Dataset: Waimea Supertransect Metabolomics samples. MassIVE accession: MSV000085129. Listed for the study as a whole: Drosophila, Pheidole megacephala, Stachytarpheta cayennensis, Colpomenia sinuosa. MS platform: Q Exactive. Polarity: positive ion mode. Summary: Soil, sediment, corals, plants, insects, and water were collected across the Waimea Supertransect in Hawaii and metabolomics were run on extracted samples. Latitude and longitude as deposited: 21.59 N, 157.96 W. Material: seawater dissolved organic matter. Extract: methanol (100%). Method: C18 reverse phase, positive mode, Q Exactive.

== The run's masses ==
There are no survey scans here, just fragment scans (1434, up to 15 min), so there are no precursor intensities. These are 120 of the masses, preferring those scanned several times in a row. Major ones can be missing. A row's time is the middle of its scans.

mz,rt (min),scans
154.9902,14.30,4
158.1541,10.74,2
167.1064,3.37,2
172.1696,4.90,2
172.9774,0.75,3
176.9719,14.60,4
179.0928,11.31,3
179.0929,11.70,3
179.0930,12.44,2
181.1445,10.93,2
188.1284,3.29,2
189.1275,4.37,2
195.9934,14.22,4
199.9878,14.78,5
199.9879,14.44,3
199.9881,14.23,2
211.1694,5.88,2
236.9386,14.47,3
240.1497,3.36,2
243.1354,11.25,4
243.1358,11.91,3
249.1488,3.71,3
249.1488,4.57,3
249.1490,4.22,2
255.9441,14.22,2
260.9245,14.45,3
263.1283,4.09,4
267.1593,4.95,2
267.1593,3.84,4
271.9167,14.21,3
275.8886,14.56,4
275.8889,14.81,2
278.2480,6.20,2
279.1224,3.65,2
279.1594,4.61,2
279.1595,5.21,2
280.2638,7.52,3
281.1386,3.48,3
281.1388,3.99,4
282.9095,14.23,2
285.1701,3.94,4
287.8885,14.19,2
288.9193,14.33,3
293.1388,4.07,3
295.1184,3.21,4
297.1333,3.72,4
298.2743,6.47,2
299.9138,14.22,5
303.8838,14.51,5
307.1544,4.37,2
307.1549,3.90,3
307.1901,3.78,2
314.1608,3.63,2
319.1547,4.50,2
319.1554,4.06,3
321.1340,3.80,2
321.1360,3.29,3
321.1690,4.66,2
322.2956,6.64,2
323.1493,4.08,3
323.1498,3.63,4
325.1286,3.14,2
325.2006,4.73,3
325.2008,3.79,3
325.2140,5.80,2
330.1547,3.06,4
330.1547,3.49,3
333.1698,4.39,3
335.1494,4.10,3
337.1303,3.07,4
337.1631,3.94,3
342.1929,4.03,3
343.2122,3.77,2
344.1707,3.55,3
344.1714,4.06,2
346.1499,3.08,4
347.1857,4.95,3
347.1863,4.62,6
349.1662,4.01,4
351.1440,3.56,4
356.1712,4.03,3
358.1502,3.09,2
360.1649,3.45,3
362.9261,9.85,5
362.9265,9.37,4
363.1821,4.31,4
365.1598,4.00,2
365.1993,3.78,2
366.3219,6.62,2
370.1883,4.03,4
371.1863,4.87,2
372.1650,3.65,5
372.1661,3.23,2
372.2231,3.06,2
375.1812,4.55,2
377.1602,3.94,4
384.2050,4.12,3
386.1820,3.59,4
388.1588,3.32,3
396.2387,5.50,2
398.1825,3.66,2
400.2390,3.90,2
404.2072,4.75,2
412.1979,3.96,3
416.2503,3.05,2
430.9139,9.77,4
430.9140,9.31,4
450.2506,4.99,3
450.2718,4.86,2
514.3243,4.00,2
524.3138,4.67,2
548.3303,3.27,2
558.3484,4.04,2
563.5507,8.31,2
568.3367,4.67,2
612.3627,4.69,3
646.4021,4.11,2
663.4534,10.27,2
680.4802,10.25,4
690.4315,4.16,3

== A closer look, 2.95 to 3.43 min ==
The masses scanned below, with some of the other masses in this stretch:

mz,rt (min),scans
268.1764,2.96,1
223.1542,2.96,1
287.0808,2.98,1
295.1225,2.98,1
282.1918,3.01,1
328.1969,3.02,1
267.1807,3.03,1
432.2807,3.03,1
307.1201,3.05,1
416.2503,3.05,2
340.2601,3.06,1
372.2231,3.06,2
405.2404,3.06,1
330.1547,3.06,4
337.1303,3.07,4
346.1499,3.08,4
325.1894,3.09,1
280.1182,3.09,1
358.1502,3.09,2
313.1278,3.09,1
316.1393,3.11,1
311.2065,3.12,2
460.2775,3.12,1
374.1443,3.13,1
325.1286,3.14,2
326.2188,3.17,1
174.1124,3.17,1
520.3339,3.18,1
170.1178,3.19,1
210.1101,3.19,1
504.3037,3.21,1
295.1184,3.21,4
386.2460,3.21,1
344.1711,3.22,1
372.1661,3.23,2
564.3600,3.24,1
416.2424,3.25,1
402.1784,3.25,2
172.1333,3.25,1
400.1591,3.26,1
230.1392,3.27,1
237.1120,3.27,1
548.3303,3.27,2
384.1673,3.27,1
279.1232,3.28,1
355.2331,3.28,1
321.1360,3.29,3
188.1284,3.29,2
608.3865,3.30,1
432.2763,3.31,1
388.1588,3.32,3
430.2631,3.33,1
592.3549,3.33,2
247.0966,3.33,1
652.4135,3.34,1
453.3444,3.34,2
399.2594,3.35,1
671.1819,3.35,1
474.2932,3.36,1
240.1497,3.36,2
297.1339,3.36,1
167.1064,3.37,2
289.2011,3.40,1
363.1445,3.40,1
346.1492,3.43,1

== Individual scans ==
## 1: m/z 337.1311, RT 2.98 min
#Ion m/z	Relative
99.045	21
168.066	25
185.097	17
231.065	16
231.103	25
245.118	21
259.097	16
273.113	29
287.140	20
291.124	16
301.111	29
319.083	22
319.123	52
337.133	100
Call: Precursor loses H2O to 319.123, 2 H2O to 301.111. Low-mass fragments fit 99.045 C5H7O2+. Candidate ion formulas, none certain: C17H22ClN2O3+, score 0.38; C16H22N2O4P+, score 0.10.

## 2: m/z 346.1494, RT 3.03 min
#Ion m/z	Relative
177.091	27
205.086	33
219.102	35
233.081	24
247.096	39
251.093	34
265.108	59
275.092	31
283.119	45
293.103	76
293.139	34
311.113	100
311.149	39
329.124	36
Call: C15H24NO8+; most likely C15H20O8 as [M+NH4]+. No structure assigned.
Assigned peaks: 329.124: C15H21O8+ (NH3 lost); 311.113: C15H19O7+ (H2O + NH3 lost); 293.103: C15H17O6+ (2 H2O + NH3 lost); 283.119: C14H19O6+ (CH5NO2 lost); 275.092: C15H15O5+; 265.108: C14H17O5+; 251.093: C13H15O5+; 247.096: C14H15O4+; 233.081: C13H13O4+; 219.102: C13H15O3+; 205.086: C12H13O3+; 177.091: C11H13O2+

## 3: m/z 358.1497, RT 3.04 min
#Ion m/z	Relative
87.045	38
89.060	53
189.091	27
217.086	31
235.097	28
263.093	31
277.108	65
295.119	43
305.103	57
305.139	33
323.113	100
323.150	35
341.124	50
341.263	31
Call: C16H24NO8+; most likely C16H20O8 as [M+NH4]+. No structure assigned.
Assigned peaks: 341.124: C16H21O8+ (NH3 lost); 323.113: C16H19O7+ (H2O + NH3 lost); 305.103: C16H17O6+ (2 H2O + NH3 lost); 295.119: C15H19O6+ (CH5NO2 lost); 277.108: C15H17O5+; 263.093: C14H15O5+; 235.097: C13H15O4+; 217.086: C13H13O3+; 189.091: C12H13O2+; 89.060: C4H9O2+; 87.045: C4H7O2+

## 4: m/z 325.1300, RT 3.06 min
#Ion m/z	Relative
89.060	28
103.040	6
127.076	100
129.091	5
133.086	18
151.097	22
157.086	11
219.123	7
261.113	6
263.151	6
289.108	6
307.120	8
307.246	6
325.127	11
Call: C16H21O7+; most likely C16H20O7 as [M+H]+. No structure assigned.
Assigned peaks: 325.127: C16H21O7+ precursor; 307.120: C16H19O6+ (H2O lost); 289.108: C16H17O5+ (2 H2O lost); 261.113: C15H17O4+ (CH2O2 + H2O lost); 157.086: C8H13O3+; 151.097: C6H15O4+; 133.086: C6H13O3+; 129.091: C7H13O2+; 127.076: C7H11O2+; 103.040: C4H7O3+; 89.060: C4H9O2+

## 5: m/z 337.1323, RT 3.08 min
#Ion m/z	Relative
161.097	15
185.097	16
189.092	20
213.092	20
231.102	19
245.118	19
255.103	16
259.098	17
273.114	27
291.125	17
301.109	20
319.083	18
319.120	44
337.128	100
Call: Unassigned.

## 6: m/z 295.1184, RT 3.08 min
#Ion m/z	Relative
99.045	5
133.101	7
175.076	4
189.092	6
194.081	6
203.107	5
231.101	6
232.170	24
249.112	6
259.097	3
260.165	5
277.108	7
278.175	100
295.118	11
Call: Ion formula probably C15H19O6+. Much of the strong signal is not assigned to this ion.

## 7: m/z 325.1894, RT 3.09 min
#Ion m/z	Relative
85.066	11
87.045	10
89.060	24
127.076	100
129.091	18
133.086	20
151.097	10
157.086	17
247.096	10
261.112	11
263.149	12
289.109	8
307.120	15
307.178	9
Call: Low-mass fragments fit 89.060 C4H9O2+, 87.045 C4H7O2+, 85.066 C5H9O+. Possible markers: 89.060 (polyethylene glycol unit).

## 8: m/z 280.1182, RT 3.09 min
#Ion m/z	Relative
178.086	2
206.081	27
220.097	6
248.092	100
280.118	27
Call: Composition C14H18NO5+; not identified further.
Assigned peaks: 280.118: C14H18NO5+ precursor; 248.092: C13H14NO4+ (CH4O lost); 220.097: C12H14NO3+ (C2H4O2 lost); 206.081: C11H12NO3+ (C3H6O2 lost)

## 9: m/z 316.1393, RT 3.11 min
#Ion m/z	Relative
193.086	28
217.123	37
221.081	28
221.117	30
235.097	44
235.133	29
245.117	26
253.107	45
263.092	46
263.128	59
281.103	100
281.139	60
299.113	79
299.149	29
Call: C14H22NO7+; most likely C14H18O7 as [M+NH4]+. No structure assigned.
Assigned peaks: 299.113: C14H19O7+ (NH3 lost); 281.103: C14H17O6+ (H2O + NH3 lost); 263.092: C14H15O5+ (2 H2O + NH3 lost); 253.107: C13H17O5+ (CH5NO2 lost); 235.097: C13H15O4+; 221.081: C12H13O4+; 193.086: C11H13O3+

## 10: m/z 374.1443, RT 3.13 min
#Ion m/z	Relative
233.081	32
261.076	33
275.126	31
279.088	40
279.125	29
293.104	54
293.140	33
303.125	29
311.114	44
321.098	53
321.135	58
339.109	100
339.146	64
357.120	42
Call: C16H24NO9+; most likely C16H20O9 as [M+NH4]+. No structure assigned.
Assigned peaks: 357.120: C16H21O9+ (NH3 lost); 339.109: C16H19O8+ (H2O + NH3 lost); 321.098: C16H17O7+ (2 H2O + NH3 lost); 311.114: C15H19O7+ (CH5NO2 lost); 293.104: C15H17O6+; 279.125: C15H19O5+ (CH5NO4 lost); 279.088: C14H15O6+; 261.076: C14H13O5+; 233.081: C13H13O4+

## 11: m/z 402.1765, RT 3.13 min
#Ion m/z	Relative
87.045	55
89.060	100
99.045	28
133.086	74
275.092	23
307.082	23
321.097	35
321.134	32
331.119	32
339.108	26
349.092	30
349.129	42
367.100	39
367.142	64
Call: C18H28NO9+; most likely C18H24O9 as [M+NH4]+. No structure assigned.
Assigned peaks: 367.142: C18H23O8+ (H2O + NH3 lost); 349.129: C18H21O7+ (2 H2O + NH3 lost); 339.108: C16H19O8+; 331.119: C18H19O6+; 321.134: C17H21O6+; 321.097: C16H17O7+; 307.082: C15H15O7+; 275.092: C15H15O5+; 133.086: C6H13O3+; 99.045: C5H7O2+; 89.060: C4H9O2+; 87.045: C4H7O2+

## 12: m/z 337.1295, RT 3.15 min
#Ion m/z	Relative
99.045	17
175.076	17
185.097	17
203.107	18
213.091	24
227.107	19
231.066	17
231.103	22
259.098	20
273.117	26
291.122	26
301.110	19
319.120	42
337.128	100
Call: Ion formula probably C17H21O7+.
Assigned peaks: 337.128: C17H21O7+ precursor; 319.120: C17H19O6+ (H2O lost); 301.110: C17H17O5+ (2 H2O lost); 259.098: C15H15O4+ (C2H6O3 lost); 231.103: C14H15O3+; 231.066: C13H11O4+; 227.107: C15H15O2+; 213.091: C14H13O2+; 203.107: C13H15O2+; 185.097: C13H13O+; 175.076: C11H11O2+; 99.045: C5H7O2+

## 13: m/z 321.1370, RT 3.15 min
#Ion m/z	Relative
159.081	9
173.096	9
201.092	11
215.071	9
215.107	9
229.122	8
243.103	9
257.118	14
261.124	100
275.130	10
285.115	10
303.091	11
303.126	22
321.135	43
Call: Tentatively enoxacin, CCn1cc(C(=O)O)c(=O)c2cc(F)c(N3CCNCC3)nc21 (C15H17FN4O3, [M+H]+). This scan alone may not settle the call.
Assigned peaks: 321.135: C15H18FN4O3+ precursor; 303.126: C15H16FN4O2+ (H2O lost); 285.115: C15H14FN4O+ (2 H2O lost); 275.130: C14H16FN4O+ (CH2O2 lost); 261.124: C14H17N2O3+ (CHFN2 lost); 215.071: C13H11O3+; 201.092: C13H13O2+; 173.096: C12H13O+; 159.081: C11H11O+
Candidates for C15H17FN4O3 [M+H]+, with the chance of each: enoxacin, CCn1cc(C(=O)O)c(=O)c2cc(F)c(N3CCNCC3)nc21, p=51%; other, p=49%

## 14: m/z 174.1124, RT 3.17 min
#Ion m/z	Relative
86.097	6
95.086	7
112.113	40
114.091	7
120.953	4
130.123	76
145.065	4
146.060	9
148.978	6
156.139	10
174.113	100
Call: Composition C8H16NO3+; not identified further. Possibly formed in the source.
Assigned peaks: 174.113: C8H16NO3+ precursor; 130.123: C7H16NO+ (CO2 lost); 114.091: C6H12NO+ (C2H4O2 lost); 112.113: C7H14N+ (CH2O3 lost); 95.086: C7H11+ (CH5NO3 lost); 86.097: C5H12N+ (C3H4O3 lost)

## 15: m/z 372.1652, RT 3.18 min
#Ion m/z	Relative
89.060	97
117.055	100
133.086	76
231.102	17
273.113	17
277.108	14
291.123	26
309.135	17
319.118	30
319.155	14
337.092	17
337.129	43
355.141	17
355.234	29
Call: C17H26NO8+; most likely C17H22O8 as [M+NH4]+. No structure assigned.
Assigned peaks: 355.141: C17H23O8+ (NH3 lost); 337.129: C17H21O7+ (H2O + NH3 lost); 319.118: C17H19O6+ (2 H2O + NH3 lost); 309.135: C16H21O6+ (CH5NO2 lost); 291.123: C16H19O5+; 277.108: C15H17O5+; 273.113: C16H17O4+; 231.102: C14H15O3+; 133.086: C6H13O3+; 117.055: C5H9O3+; 89.060: C4H9O2+

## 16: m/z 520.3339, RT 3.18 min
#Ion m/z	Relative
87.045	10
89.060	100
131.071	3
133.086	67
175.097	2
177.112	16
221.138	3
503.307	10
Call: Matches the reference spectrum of undecaethylene glycol. Formula C22H46O12, ion [M+NH4]+, structure O(CCOCCOCCOCCO)CCOCCOCCOCCOCCOCCOCCO. (Organooxygen compounds).
Assigned peaks: 503.307: C22H47O12+ (NH3 lost); 221.138: C10H21O5+; 177.112: C8H17O4+; 175.097: C8H15O4+; 133.086: C6H13O3+; 131.071: C6H11O3+; 89.060: C4H9O2+; 87.045: C4H7O2+

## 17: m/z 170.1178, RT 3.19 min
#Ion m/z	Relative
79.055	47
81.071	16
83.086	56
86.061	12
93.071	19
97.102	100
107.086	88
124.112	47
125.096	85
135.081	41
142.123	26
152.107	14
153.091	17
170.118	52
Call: Composition C9H16NO2+; not identified further.
Assigned peaks: 170.118: C9H16NO2+ precursor; 153.091: C9H13O2+ (NH3 lost); 152.107: C9H14NO+ (H2O lost); 142.123: C8H16NO+ (CO lost); 135.081: C9H11O+ (H2O + NH3 lost); 125.096: C8H13O+ (CH3NO lost); 124.112: C8H14N+ (CH2O2 lost); 107.086: C8H11+ (CH5NO2 lost); 97.102: C7H13+ (C2H3NO2 lost); 93.071: C7H9+ (C2H7NO2 lost); 86.061: C4H8NO+ (C5H8O lost); 83.086: C6H11+ (C3H5NO2 lost); 81.071: C6H9+ (C3H7NO2 lost); 79.055: C6H7+ (C3H9NO2 lost)

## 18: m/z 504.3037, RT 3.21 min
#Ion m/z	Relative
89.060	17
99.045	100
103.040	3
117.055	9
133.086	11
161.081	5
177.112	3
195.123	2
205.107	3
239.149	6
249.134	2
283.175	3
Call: C21H46NO12+; most likely C21H42O12 as [M+NH4]+. No structure assigned. Class: Carboxylic acids and derivatives.
Assigned peaks: 239.149: C10H23O6+; 161.081: C7H13O4+; 133.086: C6H13O3+; 117.055: C5H9O3+; 99.045: C5H7O2+; 89.060: C4H9O2+
Candidates for C21H42O12 [M+NH4]+, with the chance of each: O=C(O)CCOCCOCCOCCOCCOCCOCCOCCOCCOCCO, p=26%; O=C(CCOCCOCCOCCOCCOCCOCCOCCOCCO)OCCO (in silico), p=7%; other, p=67%

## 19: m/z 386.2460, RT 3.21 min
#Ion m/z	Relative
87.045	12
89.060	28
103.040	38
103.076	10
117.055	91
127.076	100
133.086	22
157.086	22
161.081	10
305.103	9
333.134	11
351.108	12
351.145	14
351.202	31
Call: Low-mass fragments fit 117.055 C5H9O3+, 103.076 C5H11O2+, 103.040 C4H7O3+, 89.060 C4H9O2+, 87.045 C4H7O2+. Possible markers: 89.060 (polyethylene glycol unit). Candidate ion formulas, none certain: C20H37NO4P+, score 0.17.

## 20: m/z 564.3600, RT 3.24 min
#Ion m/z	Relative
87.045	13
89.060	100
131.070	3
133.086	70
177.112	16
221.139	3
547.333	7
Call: C24H50O13, seen as [M+NH4]+. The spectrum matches dodecaethylene glycol, OCCOCCOCCOCCOCCOCCOCCOCCOCCOCCOCCOCCO (MSI level 2). (Organooxygen compounds).
Assigned peaks: 547.333: C24H51O13+ (NH3 lost); 221.139: C10H21O5+; 177.112: C8H17O4+; 133.086: C6H13O3+; 131.070: C6H11O3+; 89.060: C4H9O2+; 87.045: C4H7O2+

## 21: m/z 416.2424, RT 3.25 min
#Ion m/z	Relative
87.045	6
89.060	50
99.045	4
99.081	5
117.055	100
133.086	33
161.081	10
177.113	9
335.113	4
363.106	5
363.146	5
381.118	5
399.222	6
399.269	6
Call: Candidate ion formulas, none certain: C24H34NO5+, score 0.55. If C24H34NO5+: assigned product ions: 161.081 C7H13O4+, 117.055 C5H9O3+, 99.081 C6H11O+, 87.045 C4H7O2+.

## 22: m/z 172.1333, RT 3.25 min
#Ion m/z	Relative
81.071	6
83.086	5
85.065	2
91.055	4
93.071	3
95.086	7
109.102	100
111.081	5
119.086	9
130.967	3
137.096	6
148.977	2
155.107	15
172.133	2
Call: C9H18NO2+; most likely C9H14O2 as [M+NH4]+. No structure assigned.
Assigned peaks: 172.133: C9H18NO2+ precursor; 155.107: C9H15O2+ (NH3 lost); 137.096: C9H13O+ (H2O + NH3 lost); 119.086: C9H11+ (2 H2O + NH3 lost); 111.081: C7H11O+ (C2H7NO lost); 109.102: C8H13+ (CH5NO2 lost); 95.086: C7H11+ (C2H7NO2 lost); 83.086: C6H11+ (C3H7NO2 lost); 81.071: C6H9+ (C3H9NO2 lost)

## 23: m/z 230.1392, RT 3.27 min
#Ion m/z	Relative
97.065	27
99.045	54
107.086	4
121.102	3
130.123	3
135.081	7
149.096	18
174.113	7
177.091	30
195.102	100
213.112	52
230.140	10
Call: Composition C11H20NO4+; not identified further. Class: Lactones.
Assigned peaks: 230.140: C11H20NO4+ precursor; 213.112: C11H17O4+ (NH3 lost); 195.102: C11H15O3+ (H2O + NH3 lost); 177.091: C11H13O2+ (2 H2O + NH3 lost); 174.113: C8H16NO3+ (C3H4O lost); 149.096: C10H13O+; 135.081: C9H11O+; 107.086: C8H11+; 99.045: C5H7O2+; 97.065: C6H9O+

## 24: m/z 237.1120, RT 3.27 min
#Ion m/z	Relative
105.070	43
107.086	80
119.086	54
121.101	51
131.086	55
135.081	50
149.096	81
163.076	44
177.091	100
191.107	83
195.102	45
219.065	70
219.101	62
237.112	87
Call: Composition C13H17O4+; not identified further.
Assigned peaks: 237.112: C13H17O4+ precursor; 195.102: C11H15O3+ (C2H2O lost); 191.107: C12H15O2+ (CH2O2 lost); 177.091: C11H13O2+ (C2H4O2 lost); 163.076: C10H11O2+ (C3H6O2 lost); 149.096: C10H13O+ (C3H4O3 lost); 135.081: C9H11O+; 131.086: C10H11+; 121.101: C9H13+; 119.086: C9H11+; 107.086: C8H11+; 105.070: C8H9+

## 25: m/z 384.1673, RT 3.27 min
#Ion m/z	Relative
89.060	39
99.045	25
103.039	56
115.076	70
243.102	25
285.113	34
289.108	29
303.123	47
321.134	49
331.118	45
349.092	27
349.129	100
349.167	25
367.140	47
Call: C18H26NO8+; most likely C18H22O8 as [M+NH4]+. No structure assigned.
Assigned peaks: 367.140: C18H23O8+ (NH3 lost); 349.129: C18H21O7+ (H2O + NH3 lost); 331.118: C18H19O6+ (2 H2O + NH3 lost); 321.134: C17H21O6+ (CH5NO2 lost); 303.123: C17H19O5+; 289.108: C16H17O5+; 285.113: C17H17O4+; 243.102: C15H15O3+; 115.076: C6H11O2+; 103.039: C4H7O3+; 99.045: C5H7O2+; 89.060: C4H9O2+

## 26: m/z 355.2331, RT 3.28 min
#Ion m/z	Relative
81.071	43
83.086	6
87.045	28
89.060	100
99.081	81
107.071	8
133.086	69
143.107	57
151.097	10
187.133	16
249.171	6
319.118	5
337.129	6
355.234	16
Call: C16H35O8+; most likely C16H34O8 as [M+H]+. No structure assigned. Class: Organooxygen compounds.
Assigned peaks: 355.234: C16H35O8+ precursor; 249.171: C12H25O5+; 187.133: C10H19O3+; 151.097: C6H15O4+; 143.107: C8H15O2+; 133.086: C6H13O3+; 107.071: C4H11O3+; 99.081: C6H11O+; 89.060: C4H9O2+; 87.045: C4H7O2+; 83.086: C6H11+; 81.071: C6H9+
Candidates for C16H34O8 [M+H]+, with the chance of each: CCC(CO)(COCCOCCO)COCCOCCOCCO (in silico), p=15%; other, p=85%

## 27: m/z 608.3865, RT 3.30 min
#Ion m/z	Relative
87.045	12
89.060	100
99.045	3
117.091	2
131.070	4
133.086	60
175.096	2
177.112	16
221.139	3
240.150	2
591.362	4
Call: C26H54O14, [M+NH4]+: HO-PEG13-OH or an isomer (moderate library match). OCCOCCOCCOCCOCCOCCOCCOCCOCCOCCOCCOCCOCCO.
Assigned peaks: 221.139: C10H21O5+; 177.112: C8H17O4+; 133.086: C6H13O3+; 117.091: C6H13O2+; 89.060: C4H9O2+; 87.045: C4H7O2+

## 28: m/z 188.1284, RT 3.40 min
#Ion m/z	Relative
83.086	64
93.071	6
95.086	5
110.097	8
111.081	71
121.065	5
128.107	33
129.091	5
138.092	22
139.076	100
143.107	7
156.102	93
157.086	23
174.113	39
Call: C9H18NO3+; most likely C9H17NO3 as [M+H]+. No structure assigned. Class: Fatty Acyls.
Assigned peaks: 174.113: C8H16NO3+ (CH2 lost); 157.086: C8H13O3+ (CH5N lost); 156.102: C8H14NO2+ (CH4O lost); 143.107: C8H15O2+ (CH3NO lost); 139.076: C8H11O2+; 138.092: C8H12NO+; 129.091: C7H13O2+ (C2H5NO lost); 128.107: C7H14NO+ (C2H4O2 lost); 121.065: C8H9O+; 111.081: C7H11O+ (C2H7NO2 lost); 110.097: C7H12N+ (C2H6O3 lost); 95.086: C7H11+ (C2H7NO3 lost); 93.071: C7H9+; 83.086: C6H11+
Candidates for C9H17NO3 [M+H]+, with the chance of each: methyl 8-amino-8-oxooctanoate, COC(=O)CCCCCCC(N)=O, p=35%; 9-amino-9-oxononanoic acid, NC(=O)CCCCCCCC(=O)O, p=4%; other, p=61%

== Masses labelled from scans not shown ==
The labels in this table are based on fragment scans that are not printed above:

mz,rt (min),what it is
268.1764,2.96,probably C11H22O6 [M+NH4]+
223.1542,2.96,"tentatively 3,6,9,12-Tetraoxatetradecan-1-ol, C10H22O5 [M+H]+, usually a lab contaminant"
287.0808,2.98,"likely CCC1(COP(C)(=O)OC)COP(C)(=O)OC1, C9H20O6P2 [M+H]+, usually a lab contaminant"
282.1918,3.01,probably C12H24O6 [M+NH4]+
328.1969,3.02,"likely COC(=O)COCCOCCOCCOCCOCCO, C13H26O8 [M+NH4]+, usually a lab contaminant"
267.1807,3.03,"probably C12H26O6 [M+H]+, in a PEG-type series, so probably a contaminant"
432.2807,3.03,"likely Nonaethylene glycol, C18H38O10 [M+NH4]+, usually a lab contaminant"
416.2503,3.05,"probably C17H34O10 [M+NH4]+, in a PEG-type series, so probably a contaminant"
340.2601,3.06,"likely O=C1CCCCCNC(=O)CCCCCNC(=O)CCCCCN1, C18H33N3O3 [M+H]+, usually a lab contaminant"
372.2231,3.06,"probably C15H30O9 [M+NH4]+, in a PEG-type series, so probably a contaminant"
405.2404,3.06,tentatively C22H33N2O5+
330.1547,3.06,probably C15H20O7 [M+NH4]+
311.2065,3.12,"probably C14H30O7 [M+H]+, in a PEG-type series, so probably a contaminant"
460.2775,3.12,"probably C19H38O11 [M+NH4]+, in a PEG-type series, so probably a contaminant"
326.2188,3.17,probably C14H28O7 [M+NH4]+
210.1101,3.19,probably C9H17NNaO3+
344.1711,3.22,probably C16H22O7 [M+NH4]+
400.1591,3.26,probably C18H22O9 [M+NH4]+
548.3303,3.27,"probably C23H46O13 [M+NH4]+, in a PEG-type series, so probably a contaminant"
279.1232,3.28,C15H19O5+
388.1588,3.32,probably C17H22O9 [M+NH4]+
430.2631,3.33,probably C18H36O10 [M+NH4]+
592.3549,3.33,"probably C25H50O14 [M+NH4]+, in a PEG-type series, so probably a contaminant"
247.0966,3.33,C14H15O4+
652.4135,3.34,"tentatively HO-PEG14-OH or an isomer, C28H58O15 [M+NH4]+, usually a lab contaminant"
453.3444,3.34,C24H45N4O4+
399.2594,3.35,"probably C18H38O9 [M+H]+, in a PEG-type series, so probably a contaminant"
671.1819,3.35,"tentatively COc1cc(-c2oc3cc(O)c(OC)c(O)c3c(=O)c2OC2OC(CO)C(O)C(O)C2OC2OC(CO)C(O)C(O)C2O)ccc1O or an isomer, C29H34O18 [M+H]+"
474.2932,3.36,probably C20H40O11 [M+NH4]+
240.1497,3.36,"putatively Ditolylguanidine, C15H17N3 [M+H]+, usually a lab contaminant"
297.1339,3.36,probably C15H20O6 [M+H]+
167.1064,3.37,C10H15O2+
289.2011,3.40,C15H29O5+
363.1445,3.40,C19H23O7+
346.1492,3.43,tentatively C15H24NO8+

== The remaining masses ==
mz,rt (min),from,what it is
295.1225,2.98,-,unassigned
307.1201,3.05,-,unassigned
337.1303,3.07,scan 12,tentatively C17H21O7+
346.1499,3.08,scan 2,probably C15H20O8 [M+NH4]+
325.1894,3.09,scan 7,unassigned
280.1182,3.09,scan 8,C14H18NO5+
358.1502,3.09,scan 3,probably C16H20O8 [M+NH4]+
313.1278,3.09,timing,probably [M+H]+ of the molecule that gives 330.1547 (C15H20O7)
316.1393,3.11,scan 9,probably C14H18O7 [M+NH4]+
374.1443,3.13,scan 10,probably C16H20O9 [M+NH4]+
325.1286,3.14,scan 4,probably C16H20O7 [M+H]+
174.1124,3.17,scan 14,C8H16NO3+
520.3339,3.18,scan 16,"putatively undecaethylene glycol, C22H46O12 [M+NH4]+, usually a lab contaminant"
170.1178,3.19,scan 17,C9H16NO2+
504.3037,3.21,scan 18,"probably C21H42O12 [M+NH4]+, in a PEG-type series, so probably a contaminant"
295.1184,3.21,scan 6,tentatively C15H19O6+ (the spectrum may be mixed)
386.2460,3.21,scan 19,unassigned
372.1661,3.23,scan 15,probably C17H22O8 [M+NH4]+
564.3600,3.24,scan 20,"putatively dodecaethylene glycol, C24H50O13 [M+NH4]+, usually a lab contaminant"
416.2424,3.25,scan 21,unassigned
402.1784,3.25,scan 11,probably C18H24O9 [M+NH4]+
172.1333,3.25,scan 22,probably C9H14O2 [M+NH4]+
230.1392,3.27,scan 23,C11H20NO4+
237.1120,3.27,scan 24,C13H17O4+
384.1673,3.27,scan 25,probably C18H22O8 [M+NH4]+
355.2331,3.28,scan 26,"probably C16H34O8 [M+H]+, in a PEG-type series, so probably a contaminant"
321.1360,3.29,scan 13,"tentatively enoxacin, C15H17FN4O3 [M+H]+"
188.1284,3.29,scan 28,probably C9H17NO3 [M+H]+
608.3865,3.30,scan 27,"tentatively HO-PEG13-OH or an isomer, C26H54O14 [M+NH4]+, usually a lab contaminant"
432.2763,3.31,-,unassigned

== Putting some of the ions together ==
- At 3.06 min, 2 masses probably come from one molecule, C15H20O7: 330.1547 [M+NH4]+ and 313.1278 [M+H]+.